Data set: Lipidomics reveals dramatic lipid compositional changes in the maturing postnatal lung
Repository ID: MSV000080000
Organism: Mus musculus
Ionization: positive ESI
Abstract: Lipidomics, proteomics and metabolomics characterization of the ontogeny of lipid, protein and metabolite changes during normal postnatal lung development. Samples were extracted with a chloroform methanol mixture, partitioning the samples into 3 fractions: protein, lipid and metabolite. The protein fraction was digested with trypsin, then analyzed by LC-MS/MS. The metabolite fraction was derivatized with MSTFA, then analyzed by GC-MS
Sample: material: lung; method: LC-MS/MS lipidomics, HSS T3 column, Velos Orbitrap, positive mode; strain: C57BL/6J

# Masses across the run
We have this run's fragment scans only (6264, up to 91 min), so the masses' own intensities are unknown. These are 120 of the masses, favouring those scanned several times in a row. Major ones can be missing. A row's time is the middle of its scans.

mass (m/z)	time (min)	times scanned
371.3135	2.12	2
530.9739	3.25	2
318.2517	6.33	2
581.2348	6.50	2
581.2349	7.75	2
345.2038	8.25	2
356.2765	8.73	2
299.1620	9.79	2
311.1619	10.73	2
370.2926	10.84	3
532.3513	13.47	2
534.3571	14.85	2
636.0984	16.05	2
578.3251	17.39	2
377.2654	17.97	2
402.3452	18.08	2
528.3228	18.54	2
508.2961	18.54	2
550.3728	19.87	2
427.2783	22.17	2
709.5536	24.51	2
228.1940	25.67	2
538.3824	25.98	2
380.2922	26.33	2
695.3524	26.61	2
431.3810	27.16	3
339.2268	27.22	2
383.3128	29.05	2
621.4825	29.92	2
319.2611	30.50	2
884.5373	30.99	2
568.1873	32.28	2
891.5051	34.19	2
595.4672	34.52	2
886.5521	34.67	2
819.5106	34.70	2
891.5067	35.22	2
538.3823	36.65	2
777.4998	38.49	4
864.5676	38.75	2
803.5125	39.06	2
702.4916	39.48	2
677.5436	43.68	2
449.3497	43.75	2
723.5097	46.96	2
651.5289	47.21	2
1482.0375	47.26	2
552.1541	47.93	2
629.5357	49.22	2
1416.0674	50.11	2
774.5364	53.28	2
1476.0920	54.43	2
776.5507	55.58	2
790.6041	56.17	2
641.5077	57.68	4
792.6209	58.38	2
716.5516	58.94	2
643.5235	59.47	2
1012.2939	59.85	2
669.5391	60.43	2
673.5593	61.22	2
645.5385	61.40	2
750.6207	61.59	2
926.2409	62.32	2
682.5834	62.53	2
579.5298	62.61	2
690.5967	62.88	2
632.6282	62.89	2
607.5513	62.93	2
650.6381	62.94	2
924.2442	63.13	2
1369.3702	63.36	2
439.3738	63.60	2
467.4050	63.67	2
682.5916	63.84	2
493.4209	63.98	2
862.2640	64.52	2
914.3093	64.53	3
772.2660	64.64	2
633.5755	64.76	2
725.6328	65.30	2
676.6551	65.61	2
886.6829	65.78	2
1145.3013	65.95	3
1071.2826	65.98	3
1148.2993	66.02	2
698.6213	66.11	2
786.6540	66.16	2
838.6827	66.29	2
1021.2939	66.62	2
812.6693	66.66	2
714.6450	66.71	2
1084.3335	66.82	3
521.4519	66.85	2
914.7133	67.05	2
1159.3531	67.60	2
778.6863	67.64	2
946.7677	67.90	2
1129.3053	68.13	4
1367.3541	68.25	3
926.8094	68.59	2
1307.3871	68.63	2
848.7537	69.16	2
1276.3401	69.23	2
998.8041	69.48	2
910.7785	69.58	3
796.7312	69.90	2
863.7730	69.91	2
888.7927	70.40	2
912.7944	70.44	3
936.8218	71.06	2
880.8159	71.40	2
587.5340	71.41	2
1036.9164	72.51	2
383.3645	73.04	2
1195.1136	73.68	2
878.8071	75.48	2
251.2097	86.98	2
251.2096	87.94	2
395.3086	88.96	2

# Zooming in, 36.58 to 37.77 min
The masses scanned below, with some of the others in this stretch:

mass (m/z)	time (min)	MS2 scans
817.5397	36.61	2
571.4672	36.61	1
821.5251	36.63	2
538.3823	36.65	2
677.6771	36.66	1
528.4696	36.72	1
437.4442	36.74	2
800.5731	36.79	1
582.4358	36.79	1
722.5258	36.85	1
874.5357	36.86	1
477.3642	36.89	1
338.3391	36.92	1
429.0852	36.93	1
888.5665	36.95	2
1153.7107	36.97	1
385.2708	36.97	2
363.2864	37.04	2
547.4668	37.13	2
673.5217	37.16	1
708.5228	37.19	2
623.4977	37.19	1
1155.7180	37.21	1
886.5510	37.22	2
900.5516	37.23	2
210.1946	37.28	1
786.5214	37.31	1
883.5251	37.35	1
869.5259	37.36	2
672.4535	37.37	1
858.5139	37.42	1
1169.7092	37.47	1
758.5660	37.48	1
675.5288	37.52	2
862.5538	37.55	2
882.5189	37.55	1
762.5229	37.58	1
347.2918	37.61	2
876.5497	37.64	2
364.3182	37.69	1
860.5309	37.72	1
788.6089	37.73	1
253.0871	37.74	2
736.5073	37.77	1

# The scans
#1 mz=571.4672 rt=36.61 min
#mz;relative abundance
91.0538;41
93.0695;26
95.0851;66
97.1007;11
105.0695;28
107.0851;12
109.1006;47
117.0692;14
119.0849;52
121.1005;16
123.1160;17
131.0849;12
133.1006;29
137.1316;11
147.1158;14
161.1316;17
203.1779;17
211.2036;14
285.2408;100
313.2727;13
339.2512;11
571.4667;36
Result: Fragment formulas: 285.2408 C17H33O3+, 119.0849 C9H11+, 109.1006 C8H13+, 95.0851 C7H11+. Ion formula C37H63O4+; adduct and structure open. Class: Glycerolipids.

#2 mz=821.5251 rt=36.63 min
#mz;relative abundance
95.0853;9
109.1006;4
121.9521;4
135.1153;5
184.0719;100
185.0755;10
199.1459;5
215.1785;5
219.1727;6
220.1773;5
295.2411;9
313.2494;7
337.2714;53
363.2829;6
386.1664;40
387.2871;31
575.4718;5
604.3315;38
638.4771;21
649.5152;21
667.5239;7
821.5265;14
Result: By mass alone: 135.1153 C10H15+, 95.0853 C7H11+. Formula: undetermined. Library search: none.

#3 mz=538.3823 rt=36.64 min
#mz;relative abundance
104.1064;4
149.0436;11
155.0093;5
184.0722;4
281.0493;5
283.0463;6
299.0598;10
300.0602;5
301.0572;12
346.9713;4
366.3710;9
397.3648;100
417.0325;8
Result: Fragment formulas: 397.3648 C25H49O3+, 366.3710 C24H48NO+, 155.0093 C3H8O5P+. LPE 22:0, C27H56NO7P, [M+H]+; lysophosphatidylethanolamine by its class-specific fragments. The spectrum gives chain length, not branching or attachment site.

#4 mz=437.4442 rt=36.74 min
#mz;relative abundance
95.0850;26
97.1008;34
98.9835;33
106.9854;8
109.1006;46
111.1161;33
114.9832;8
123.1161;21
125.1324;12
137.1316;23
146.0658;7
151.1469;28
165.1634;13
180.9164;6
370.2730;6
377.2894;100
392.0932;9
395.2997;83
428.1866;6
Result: By mass alone: 151.1469 C11H19+, 111.1161 C8H15+, 109.1006 C8H13+, 97.1008 C7H13+, 95.0850 C7H11+. Formula: undetermined. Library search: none.

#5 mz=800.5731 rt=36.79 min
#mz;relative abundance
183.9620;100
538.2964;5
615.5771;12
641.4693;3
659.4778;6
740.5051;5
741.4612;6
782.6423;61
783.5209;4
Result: Ion formula probably C44H83NO9P+. Some main peaks are unassigned, so the spectrum may be mixed.

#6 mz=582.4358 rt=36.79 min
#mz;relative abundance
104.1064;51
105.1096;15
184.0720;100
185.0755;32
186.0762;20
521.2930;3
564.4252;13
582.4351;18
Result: Neutral losses: H2O to 564.4252. By mass alone: 104.1064 C5H14NO+. Formula: undetermined. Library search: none.

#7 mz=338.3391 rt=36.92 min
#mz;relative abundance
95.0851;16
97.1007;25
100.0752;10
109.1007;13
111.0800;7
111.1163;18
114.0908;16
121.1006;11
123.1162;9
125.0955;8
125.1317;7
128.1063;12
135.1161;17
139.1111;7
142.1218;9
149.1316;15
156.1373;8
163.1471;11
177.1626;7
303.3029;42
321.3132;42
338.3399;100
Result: Peaks explained: 321.3132 C22H41O+, 303.3029 C22H39+, 97.1007 C7H13+. Likely formula C22H43NO ([M+H]+, ion C22H44NO+). Class: Fatty Acyls.

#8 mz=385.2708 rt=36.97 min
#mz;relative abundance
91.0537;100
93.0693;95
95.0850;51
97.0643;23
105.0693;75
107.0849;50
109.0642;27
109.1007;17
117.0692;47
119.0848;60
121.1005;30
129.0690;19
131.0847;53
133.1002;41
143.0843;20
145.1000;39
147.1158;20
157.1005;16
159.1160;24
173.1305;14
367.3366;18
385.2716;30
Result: Peaks explained: 93.0693 C7H9+, 91.0537 C7H7+. Ion formula C25H37O3+; adduct and structure open.

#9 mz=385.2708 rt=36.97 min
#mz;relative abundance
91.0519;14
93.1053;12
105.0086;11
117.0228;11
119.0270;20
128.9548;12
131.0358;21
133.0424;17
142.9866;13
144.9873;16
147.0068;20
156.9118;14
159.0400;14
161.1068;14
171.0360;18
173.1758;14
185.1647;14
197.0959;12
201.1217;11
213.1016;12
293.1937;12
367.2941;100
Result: Ion formula C25H37O3+; adduct and structure open. This scan alone may not settle the call. Some main peaks are unassigned, so the spectrum may be mixed.

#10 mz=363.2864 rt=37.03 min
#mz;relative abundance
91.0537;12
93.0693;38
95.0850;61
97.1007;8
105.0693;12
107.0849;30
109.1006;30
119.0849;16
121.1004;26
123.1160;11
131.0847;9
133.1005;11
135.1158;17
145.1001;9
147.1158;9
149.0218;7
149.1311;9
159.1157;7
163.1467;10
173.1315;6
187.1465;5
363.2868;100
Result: Assigned ions: 95.0850 C7H11+, 93.0693 C7H9+. Lipid MG 20:3 (C23H40O4, [M+H-H2O]+); chains and positions are not fixed.

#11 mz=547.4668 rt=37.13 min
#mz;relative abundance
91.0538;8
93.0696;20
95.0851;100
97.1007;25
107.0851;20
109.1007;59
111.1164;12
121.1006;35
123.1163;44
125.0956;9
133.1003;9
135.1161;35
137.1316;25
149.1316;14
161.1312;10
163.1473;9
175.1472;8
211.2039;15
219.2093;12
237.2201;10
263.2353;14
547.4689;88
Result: Peaks explained: 123.1163 C9H15+, 109.1007 C8H13+, 95.0851 C7H11+. Ion formula C35H63O4+; adduct and structure open. Class: Glycerolipids.

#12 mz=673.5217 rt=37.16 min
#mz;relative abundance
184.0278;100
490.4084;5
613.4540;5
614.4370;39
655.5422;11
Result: Probably SM 32:2;O2, C37H73N2O6P, as [M+H]+. This scan alone may not settle the call.

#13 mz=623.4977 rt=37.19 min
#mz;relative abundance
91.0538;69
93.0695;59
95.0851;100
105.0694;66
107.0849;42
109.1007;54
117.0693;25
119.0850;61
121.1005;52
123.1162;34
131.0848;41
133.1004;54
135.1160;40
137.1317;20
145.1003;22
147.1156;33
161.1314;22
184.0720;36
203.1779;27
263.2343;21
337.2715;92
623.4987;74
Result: Assigned ions: 119.0850 C9H11+, 109.1007 C8H13+, 105.0694 C8H9+, 95.0851 C7H11+, 93.0695 C7H9+, 91.0538 C7H7+. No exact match. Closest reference: DG 36:6 ([M+H-H2O]+ 595.4721), shifted by +28.0313 (+C2H4). Ion formula C41H67O4+. Most simply C2H4 more (chain two carbons longer, or two methyls), position undetermined. Treat the relationship as a lead only.

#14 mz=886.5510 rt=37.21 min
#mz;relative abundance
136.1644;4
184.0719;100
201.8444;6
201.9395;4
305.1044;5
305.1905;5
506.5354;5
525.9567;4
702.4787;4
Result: Probably PC 42:10;O2, C50H80NO10P, as [M+H]+.

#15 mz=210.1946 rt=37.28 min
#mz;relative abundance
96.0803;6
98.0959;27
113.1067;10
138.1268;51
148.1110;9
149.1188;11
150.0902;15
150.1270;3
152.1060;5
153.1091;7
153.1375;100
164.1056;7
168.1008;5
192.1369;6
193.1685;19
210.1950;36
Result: Assigned ions: 193.1685 C12H21N2+, 153.1375 C9H17N2+, 138.1268 C9H16N+, 98.0959 C6H12N+. Likely formula C12H23N3 ([M+H]+, ion C12H24N3+).

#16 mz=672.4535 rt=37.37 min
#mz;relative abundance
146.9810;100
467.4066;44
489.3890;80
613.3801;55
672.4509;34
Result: Assigned ions: 613.3801 C31H59NaO8P+, 467.4066 C29H55O4+, 146.9810 C2H5NaO4P+. Lipid PC 26:0 (C34H68NO8P, [M+Na]+); chains and positions are not fixed.

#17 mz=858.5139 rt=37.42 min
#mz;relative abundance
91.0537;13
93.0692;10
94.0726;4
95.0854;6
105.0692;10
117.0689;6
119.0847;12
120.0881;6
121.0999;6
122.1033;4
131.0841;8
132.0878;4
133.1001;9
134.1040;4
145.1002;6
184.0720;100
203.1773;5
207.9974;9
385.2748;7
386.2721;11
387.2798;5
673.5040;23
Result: By mass alone: 133.1001 C10H13+, 119.0847 C9H11+, 105.0692 C8H9+, 93.0692 C7H9+, 91.0537 C7H7+. Formula: undetermined. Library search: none.

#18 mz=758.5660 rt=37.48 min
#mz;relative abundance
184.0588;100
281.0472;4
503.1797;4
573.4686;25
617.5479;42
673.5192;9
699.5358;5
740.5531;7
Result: Peaks explained: 617.5479 C40H73O4+, 184.0588 C8H10NO4+. Lipid: PE 37:2 (C42H80NO8P, [M+H]+). Sum composition; the individual chains are not resolved.

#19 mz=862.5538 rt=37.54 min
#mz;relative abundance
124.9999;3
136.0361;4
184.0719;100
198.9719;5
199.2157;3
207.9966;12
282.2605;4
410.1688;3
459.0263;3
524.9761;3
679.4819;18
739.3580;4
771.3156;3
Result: Fragments: 679.4819 C43H68O4P+, 184.0719 C5H15NO4P+. Ion formula probably C48H81NO10P+.

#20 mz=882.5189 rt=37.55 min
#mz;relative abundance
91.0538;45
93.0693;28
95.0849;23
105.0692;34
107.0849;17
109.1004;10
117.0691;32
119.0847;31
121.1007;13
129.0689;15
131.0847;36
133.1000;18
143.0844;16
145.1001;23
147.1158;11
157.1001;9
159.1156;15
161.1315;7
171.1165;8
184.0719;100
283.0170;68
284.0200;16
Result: Peaks explained: 184.0719 C5H15NO4P+, 91.0538 C7H7+. Tentatively the lipid PS 44:11 (C50H76NO10P, [M+H]+).

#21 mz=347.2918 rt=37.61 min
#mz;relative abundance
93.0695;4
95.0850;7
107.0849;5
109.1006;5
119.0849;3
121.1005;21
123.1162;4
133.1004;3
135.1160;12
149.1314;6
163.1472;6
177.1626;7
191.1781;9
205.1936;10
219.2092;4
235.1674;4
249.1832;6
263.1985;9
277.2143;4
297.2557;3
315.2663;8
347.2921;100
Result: Neutral losses: CH4O to 315.2663. Assigned ions: 205.1936 C15H25+, 135.1160 C10H15+, 121.1005 C9H13+. Tentatively the lipid FA 22:4 methyl ester (C23H38O2, [M+H]+).

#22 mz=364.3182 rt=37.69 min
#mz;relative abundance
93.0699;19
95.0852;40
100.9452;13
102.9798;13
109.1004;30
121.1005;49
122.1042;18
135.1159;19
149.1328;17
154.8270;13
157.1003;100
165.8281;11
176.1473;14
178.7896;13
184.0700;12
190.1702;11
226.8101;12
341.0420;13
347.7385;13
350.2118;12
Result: Assigned product ions: 157.1003 C12H13+, 121.1005 C9H13+, 95.0852 C7H11+. Ion formula C23H42NO2+; adduct and structure open.

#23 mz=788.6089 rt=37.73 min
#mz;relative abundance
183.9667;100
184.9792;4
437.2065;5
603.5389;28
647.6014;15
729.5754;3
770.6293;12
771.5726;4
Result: Ion formula probably C44H87NO8P+. Some main peaks are unassigned, so the spectrum may be mixed.

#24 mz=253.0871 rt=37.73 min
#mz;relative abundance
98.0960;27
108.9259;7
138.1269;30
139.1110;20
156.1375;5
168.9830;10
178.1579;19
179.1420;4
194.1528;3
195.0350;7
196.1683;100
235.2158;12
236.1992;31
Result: By mass alone: 139.1110 C9H15O+. Formula: undetermined. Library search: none.

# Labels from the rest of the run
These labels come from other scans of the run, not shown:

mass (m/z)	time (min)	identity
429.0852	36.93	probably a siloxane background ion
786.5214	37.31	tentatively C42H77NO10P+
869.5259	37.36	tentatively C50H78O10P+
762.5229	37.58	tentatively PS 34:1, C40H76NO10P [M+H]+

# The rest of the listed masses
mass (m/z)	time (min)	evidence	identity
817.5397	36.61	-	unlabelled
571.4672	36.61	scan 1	C37H63O4+
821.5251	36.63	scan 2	unlabelled
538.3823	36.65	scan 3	LPE 22:0, C27H56NO7P [M+H]+
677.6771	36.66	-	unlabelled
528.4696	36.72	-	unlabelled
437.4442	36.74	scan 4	unlabelled
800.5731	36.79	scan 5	tentatively C44H83NO9P+ (the spectrum may be mixed)
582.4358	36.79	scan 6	unlabelled
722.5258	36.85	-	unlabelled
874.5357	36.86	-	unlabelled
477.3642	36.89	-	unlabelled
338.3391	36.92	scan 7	probably C22H43NO [M+H]+
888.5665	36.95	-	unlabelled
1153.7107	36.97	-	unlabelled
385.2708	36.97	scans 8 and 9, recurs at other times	C25H37O3+ (perhaps background, or a peak's tail)
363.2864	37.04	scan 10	MG 20:3, C23H40O4 [M+H-H2O]+
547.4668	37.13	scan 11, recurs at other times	C35H63O4+ (perhaps background, or a peak's tail)
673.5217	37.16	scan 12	likely SM 32:2;O2, C37H73N2O6P [M+H]+
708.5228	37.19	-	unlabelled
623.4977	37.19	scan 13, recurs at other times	C41H67O4+ (perhaps background, or a peak's tail)
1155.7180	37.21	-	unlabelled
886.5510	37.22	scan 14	likely PC 42:10;O2, C50H80NO10P [M+H]+
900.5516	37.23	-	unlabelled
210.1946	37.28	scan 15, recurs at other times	probably C12H23N3 [M+H]+ (perhaps background, or a peak's tail)
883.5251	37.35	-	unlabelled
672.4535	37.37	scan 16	PC 26:0, C34H68NO8P [M+Na]+
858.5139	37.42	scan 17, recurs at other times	unlabelled (perhaps background, or a peak's tail)
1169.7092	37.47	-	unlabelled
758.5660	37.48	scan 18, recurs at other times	PE 37:2, C42H80NO8P [M+H]+ (perhaps background, or a peak's tail)
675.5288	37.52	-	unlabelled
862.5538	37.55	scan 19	tentatively C48H81NO10P+
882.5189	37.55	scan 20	tentatively PS 44:11, C50H76NO10P [M+H]+
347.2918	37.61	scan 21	tentatively FA 22:4 methyl ester, C23H38O2 [M+H]+
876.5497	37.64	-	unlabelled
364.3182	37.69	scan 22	C23H42NO2+
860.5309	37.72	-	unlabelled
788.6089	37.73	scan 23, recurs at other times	tentatively C44H87NO8P+ (the spectrum may be mixed) (perhaps background, or a peak's tail)
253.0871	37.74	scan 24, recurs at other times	unlabelled (perhaps background, or a peak's tail)
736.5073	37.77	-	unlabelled